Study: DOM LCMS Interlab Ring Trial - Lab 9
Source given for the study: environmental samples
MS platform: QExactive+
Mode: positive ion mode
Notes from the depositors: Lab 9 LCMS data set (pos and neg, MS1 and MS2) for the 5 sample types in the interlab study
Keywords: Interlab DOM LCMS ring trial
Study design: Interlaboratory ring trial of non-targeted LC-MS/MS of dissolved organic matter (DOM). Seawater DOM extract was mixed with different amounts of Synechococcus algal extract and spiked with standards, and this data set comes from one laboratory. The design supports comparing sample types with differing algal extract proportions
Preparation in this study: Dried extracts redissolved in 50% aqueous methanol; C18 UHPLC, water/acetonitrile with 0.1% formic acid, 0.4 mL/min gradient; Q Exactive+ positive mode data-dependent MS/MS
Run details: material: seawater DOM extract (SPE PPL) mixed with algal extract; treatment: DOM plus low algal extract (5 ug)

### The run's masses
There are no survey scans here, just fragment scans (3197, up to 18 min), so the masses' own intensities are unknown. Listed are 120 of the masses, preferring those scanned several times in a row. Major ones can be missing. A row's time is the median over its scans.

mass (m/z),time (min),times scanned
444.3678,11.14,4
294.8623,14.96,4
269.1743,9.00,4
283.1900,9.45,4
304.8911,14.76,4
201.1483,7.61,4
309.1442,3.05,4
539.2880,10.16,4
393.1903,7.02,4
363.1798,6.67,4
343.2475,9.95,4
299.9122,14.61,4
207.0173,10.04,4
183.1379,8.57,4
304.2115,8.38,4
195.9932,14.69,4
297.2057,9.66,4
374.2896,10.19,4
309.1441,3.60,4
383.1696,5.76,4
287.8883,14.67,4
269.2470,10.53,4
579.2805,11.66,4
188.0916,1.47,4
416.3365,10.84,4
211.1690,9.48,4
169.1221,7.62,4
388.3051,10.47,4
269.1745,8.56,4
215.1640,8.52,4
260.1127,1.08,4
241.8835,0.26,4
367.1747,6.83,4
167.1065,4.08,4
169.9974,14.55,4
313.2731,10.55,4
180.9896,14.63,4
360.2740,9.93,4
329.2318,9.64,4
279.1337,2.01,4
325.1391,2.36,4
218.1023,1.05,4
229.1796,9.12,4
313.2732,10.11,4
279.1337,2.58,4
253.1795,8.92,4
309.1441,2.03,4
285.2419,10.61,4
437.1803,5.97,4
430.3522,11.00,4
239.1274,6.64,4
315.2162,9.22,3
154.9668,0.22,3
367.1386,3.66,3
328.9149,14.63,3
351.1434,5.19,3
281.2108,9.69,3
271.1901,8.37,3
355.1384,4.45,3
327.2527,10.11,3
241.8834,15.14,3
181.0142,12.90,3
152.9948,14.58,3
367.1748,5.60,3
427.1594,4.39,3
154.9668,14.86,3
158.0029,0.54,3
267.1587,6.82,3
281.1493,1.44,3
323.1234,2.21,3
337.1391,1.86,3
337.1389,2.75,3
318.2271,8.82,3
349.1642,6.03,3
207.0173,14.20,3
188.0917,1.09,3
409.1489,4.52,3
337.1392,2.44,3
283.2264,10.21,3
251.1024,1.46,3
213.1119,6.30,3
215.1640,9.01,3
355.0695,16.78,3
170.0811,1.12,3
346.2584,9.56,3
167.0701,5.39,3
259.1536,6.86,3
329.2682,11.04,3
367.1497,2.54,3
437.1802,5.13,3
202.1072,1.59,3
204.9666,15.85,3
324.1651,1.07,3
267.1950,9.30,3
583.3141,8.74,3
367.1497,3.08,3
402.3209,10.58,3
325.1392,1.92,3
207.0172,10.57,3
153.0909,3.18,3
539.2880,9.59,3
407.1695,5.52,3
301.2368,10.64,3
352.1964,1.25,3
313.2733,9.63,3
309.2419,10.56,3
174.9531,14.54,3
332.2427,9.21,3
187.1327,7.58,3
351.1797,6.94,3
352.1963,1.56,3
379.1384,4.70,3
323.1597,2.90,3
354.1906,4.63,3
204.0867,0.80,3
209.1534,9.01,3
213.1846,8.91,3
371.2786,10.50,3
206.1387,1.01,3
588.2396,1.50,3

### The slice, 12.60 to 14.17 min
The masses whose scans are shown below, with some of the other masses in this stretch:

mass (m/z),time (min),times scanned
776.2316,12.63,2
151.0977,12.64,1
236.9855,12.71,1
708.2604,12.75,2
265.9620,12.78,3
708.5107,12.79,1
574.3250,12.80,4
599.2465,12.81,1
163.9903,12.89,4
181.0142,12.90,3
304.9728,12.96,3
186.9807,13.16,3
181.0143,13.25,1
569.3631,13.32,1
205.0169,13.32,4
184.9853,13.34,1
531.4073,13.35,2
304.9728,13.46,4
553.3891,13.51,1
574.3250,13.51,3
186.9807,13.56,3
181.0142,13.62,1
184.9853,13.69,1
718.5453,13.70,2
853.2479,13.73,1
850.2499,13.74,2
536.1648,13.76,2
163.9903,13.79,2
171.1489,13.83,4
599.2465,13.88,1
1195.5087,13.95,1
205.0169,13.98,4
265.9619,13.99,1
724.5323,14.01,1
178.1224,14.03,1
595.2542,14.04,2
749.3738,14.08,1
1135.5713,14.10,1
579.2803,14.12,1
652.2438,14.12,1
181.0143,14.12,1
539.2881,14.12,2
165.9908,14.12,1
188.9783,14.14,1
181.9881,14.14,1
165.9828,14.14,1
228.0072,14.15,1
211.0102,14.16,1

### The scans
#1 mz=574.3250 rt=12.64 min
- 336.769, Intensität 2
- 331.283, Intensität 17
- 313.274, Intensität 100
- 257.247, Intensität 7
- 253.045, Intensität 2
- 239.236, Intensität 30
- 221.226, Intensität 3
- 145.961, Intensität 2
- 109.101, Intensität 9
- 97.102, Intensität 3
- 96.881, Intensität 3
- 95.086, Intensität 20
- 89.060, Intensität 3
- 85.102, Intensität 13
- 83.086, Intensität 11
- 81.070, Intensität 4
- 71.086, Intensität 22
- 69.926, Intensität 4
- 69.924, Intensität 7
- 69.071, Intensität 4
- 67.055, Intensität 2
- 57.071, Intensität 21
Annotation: Tentatively the lipid SQMG 16:0 (C25H48O11S, [M+NH4]+). (p = 0.67).
Peak assignments:
313.274: C19H37O3+
109.101: C8H13+
95.086: C7H11+
85.102: C6H13+
83.086: C6H11+
81.070: C6H9+
71.086: C5H11+
57.071: C4H9+

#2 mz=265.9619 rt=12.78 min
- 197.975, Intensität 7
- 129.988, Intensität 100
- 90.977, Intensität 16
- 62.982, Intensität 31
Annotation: Reads as inorganic or metal-containing ion. (p = 0.80)

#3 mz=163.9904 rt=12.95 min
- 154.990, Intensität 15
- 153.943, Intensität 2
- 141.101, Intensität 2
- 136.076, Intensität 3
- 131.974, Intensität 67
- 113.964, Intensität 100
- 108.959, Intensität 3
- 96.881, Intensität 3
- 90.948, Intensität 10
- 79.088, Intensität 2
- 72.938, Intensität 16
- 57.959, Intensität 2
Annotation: Reads as inorganic or metal-containing ion. (p = 0.80)

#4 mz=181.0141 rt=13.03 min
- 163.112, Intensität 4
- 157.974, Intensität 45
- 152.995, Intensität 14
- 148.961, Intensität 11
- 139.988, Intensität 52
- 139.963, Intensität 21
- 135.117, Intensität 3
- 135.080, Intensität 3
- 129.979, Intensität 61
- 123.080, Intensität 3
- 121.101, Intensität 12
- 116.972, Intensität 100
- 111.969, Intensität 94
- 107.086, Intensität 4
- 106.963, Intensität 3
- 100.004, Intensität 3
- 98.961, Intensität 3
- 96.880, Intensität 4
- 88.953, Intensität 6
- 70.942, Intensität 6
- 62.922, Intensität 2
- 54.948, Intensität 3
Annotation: Reads as inorganic or metal-containing ion. (p = 0.80)

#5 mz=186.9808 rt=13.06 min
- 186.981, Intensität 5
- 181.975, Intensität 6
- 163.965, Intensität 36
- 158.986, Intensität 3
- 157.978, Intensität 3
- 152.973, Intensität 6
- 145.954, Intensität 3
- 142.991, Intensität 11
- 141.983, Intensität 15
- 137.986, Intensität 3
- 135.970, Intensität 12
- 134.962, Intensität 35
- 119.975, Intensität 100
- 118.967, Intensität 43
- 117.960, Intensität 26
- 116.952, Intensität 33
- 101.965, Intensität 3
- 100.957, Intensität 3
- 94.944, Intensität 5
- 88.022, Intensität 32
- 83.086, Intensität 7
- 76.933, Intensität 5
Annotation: Reads as inorganic or metal-containing ion. (p = 0.80)

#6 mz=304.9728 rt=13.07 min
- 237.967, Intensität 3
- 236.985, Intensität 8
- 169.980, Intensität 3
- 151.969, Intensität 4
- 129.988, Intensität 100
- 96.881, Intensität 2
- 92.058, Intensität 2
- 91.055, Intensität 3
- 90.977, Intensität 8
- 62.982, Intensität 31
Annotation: Reads as inorganic or metal-containing ion. (p = 0.80)

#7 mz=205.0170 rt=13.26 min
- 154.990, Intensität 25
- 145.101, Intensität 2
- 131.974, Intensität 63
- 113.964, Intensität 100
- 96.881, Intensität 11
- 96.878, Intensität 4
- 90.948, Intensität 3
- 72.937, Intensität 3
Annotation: Reads as inorganic or metal-containing ion. (p = 0.80)

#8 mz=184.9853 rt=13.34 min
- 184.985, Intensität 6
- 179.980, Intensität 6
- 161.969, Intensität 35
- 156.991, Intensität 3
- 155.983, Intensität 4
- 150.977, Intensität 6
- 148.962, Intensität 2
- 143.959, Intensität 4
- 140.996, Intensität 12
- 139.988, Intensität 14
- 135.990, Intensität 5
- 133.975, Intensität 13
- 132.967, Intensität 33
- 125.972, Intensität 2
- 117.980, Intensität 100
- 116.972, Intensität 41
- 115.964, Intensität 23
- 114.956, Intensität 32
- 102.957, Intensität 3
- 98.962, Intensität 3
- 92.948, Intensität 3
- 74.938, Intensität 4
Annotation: Reads as inorganic or metal-containing ion. (p = 0.80)

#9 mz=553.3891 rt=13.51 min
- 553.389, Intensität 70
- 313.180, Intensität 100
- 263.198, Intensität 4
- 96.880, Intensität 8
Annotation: The ion is C30H58NaO5S+. Another ion of the same compound would help confirm this.

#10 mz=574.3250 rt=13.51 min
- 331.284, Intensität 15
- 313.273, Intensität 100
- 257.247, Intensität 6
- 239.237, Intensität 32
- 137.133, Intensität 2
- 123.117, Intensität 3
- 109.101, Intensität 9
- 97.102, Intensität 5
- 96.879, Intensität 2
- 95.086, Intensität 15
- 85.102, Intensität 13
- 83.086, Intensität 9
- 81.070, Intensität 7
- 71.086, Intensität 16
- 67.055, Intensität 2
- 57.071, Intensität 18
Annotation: The ion is C25H52NO11S+. (p = 0.99).
Peak assignments:
331.284: C19H39O4+
239.237: C16H31O+
109.101: C8H13+
97.102: C7H13+
95.086: C7H11+
85.102: C6H13+
83.086: C6H11+
81.070: C6H9+
71.086: C5H11+
57.071: C4H9+

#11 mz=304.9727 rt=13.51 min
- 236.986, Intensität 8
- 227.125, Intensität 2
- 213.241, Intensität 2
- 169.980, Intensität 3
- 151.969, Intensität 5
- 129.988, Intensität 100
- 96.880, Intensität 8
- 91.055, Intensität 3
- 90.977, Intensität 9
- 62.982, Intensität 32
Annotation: Reads as inorganic or metal-containing ion. (p = 0.80)

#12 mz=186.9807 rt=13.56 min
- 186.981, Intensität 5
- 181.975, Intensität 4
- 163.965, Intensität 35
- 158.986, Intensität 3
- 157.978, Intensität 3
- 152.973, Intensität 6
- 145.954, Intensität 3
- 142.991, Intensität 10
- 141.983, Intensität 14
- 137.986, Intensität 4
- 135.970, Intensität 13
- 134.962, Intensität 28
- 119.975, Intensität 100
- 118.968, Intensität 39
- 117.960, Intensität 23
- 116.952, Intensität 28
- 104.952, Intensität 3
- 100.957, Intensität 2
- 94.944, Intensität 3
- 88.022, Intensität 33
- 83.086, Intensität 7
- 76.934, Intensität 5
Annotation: Reads as inorganic or metal-containing ion. (p = 0.80)

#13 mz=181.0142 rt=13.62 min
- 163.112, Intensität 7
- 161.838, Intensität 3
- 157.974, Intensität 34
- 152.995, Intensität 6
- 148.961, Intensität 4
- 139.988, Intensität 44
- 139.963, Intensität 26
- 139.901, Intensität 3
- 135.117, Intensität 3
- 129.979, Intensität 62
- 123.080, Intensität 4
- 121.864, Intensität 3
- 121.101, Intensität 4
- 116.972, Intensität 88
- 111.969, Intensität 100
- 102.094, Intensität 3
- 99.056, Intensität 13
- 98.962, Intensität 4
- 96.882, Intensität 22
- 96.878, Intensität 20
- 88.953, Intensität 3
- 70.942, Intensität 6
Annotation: Reads as inorganic or metal-containing ion. (p = 0.80)

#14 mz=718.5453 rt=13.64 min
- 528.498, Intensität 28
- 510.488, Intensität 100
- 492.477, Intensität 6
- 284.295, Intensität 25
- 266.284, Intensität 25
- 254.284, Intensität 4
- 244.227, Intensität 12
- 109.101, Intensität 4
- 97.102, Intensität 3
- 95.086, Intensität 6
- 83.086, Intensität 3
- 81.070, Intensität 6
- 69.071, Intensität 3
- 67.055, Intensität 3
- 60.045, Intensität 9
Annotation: Ion C39H76NO10+, likely [M+H]+ of C39H75NO10; structure open. (p = 0.93).
Candidates for C39H75NO10 [M+H]+, with the chance of each:
CCCCCCCCCCCCCCCC(O)C(COC1OC(C(=O)OC)C(O)C(O)C1O)NC(=O)C(O)CCCCCCCCCCCC (0.16)
none of these (0.84)
Peak assignments:
528.498: C32H66NO4+
510.488: C32H64NO3+
284.295: C18H38NO+
266.284: C18H36N+
244.227: C14H30NO2+
95.086: C7H11+
81.070: C6H9+
60.045: C2H6NO+

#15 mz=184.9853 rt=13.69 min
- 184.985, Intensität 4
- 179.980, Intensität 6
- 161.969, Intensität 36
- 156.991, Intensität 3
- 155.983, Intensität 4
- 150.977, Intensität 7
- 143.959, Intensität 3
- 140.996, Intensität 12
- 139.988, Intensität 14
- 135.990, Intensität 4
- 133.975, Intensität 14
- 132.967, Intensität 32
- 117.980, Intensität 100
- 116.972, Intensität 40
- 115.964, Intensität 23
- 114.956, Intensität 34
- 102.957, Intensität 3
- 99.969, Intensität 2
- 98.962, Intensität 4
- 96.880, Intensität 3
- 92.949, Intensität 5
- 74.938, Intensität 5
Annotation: Reads as inorganic or metal-containing ion. (p = 0.80)

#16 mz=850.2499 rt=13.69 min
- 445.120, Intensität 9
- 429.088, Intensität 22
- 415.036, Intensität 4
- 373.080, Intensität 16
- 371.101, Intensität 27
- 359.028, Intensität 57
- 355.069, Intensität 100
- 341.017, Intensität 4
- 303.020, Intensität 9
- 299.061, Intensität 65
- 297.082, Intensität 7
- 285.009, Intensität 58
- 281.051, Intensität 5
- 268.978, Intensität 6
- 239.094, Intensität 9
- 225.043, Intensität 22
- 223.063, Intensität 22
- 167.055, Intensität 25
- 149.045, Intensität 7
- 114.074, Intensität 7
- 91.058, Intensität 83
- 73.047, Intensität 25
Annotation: Reads as siloxane background ion. (p = 0.95)

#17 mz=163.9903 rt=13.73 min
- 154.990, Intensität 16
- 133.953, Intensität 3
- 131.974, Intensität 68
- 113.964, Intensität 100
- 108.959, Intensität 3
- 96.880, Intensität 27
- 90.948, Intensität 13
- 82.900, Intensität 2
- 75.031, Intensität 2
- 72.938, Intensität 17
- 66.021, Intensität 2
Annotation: Reads as inorganic or metal-containing ion. (p = 0.80)

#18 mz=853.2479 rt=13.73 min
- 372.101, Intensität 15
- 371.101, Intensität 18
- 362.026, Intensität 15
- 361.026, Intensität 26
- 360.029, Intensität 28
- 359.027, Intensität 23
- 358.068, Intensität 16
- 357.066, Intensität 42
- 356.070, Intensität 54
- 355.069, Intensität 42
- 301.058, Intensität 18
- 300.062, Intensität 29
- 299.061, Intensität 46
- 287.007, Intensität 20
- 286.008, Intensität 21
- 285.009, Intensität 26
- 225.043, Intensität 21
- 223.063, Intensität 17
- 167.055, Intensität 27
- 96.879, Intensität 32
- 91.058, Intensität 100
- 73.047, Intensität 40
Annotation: No formula scored well. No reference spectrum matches.

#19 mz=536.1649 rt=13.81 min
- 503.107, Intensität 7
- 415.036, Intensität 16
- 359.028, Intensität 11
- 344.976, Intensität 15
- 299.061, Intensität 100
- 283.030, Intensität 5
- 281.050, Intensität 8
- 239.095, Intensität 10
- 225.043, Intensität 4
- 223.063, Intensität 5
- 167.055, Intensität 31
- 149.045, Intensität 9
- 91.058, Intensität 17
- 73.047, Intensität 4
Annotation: Reads as siloxane background ion. (p = 0.95)

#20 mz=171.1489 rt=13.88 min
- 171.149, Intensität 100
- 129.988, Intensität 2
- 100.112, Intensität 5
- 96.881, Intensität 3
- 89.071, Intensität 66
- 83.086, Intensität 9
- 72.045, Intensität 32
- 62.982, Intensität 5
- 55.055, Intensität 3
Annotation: Ion C9H19N2O+, likely [M+H]+ of C9H18N2O; structure open. (p = 0.89).
Candidates for C9H18N2O [M+H]+, with the chance of each:
3-Cyclohexyl-1,1-dimethylurea, CN(C)C(=O)NC1CCCCC1 (0.28)
none of these (0.72)
Peak assignments:
171.149: C9H19N2O+ precursor
100.112: C6H14N+
89.071: C3H9N2O+
83.086: C6H11+
72.045: C3H6NO+

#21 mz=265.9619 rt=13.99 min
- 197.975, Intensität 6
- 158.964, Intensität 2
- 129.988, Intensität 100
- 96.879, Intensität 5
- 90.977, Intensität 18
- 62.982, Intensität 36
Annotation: Reads as inorganic or metal-containing ion. (p = 0.80)

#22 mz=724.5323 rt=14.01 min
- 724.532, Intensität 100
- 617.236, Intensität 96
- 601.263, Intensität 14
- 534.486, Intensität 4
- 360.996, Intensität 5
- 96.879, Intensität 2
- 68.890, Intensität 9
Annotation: The ion is C39H75NNaO9+. Another ion of the same compound would help confirm this. Much of the strong signal is not assigned to this ion.

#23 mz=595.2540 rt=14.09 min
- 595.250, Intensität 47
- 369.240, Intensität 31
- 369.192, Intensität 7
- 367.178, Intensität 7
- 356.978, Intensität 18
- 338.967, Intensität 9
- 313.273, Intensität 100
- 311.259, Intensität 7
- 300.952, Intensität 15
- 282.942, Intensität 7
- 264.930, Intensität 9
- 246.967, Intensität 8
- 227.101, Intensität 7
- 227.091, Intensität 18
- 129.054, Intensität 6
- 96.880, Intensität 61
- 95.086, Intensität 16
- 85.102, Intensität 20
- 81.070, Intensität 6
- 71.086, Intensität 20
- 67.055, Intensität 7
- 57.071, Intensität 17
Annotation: The ion is C25H48KO11S+. Another ion of the same compound would help confirm this.

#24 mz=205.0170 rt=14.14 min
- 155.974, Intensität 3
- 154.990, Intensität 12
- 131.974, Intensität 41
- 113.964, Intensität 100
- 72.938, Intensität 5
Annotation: Reads as inorganic or metal-containing ion. (p = 0.80)

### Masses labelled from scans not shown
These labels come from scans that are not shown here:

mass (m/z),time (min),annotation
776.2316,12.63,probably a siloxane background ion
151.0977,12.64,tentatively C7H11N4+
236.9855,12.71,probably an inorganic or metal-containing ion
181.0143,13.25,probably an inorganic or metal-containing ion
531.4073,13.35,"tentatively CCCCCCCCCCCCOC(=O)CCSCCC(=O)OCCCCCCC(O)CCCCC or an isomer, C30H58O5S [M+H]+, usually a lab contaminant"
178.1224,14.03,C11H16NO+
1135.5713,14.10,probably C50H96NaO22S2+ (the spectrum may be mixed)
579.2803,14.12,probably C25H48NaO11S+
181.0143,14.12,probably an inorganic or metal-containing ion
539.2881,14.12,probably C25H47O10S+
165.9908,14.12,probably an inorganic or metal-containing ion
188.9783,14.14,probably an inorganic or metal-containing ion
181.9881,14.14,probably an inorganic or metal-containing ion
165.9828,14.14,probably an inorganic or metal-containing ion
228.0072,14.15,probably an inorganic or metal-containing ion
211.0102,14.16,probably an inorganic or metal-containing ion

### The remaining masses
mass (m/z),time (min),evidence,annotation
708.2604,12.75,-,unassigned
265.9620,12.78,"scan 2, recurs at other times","probably an inorganic or metal-containing ion (perhaps background, or a peak's tail)"
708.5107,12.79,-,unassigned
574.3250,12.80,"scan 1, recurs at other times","tentatively SQMG 16:0, C25H48O11S [M+NH4]+ (perhaps background, or a peak's tail)"
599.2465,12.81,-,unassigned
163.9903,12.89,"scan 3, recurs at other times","probably an inorganic or metal-containing ion (perhaps background, or a peak's tail)"
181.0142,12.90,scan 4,probably an inorganic or metal-containing ion
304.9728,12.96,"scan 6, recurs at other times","probably an inorganic or metal-containing ion (perhaps background, or a peak's tail)"
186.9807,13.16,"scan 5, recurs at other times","probably an inorganic or metal-containing ion (perhaps background, or a peak's tail)"
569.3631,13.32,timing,"probably [M+K]+ of the molecule that gives 531.4073 (tentatively CCCCCCCCCCCCOC(=O)CCSCCC(=O)OCCCCCCC(O)CCCCC or an isomer), usually a lab contaminant"
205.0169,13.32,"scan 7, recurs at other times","probably an inorganic or metal-containing ion (perhaps background, or a peak's tail)"
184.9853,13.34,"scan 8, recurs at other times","probably an inorganic or metal-containing ion (perhaps background, or a peak's tail)"
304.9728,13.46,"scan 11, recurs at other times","probably an inorganic or metal-containing ion (perhaps background, or a peak's tail)"
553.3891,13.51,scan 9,probably C30H58NaO5S+
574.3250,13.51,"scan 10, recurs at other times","C25H52NO11S+ (perhaps background, or a peak's tail)"
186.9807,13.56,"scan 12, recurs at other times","probably an inorganic or metal-containing ion (perhaps background, or a peak's tail)"
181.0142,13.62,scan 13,probably an inorganic or metal-containing ion
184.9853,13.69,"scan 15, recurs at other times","probably an inorganic or metal-containing ion (perhaps background, or a peak's tail)"
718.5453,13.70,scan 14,probably C39H75NO10 [M+H]+
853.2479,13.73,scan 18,unassigned
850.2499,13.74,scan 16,probably a siloxane background ion
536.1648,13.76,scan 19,probably a siloxane background ion
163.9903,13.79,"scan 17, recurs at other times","probably an inorganic or metal-containing ion (perhaps background, or a peak's tail)"
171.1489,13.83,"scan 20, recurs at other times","probably C9H18N2O [M+H]+ (perhaps background, or a peak's tail)"
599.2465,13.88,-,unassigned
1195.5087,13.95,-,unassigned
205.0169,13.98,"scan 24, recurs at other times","probably an inorganic or metal-containing ion (perhaps background, or a peak's tail)"
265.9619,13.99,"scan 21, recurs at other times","probably an inorganic or metal-containing ion (perhaps background, or a peak's tail)"
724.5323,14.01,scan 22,probably C39H75NNaO9+ (the spectrum may be mixed)
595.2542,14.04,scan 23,probably C25H48KO11S+
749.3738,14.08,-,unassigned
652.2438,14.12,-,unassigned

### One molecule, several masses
- At 13.35 min, 2 masses probably come from one molecule, tentatively CCCCCCCCCCCCOC(=O)CCSCCC(=O)OCCCCCCC(O)CCCCC or an isomer (C30H58O5S), usually a lab contaminant: 531.4073 [M+H]+ and 569.3631 [M+K]+.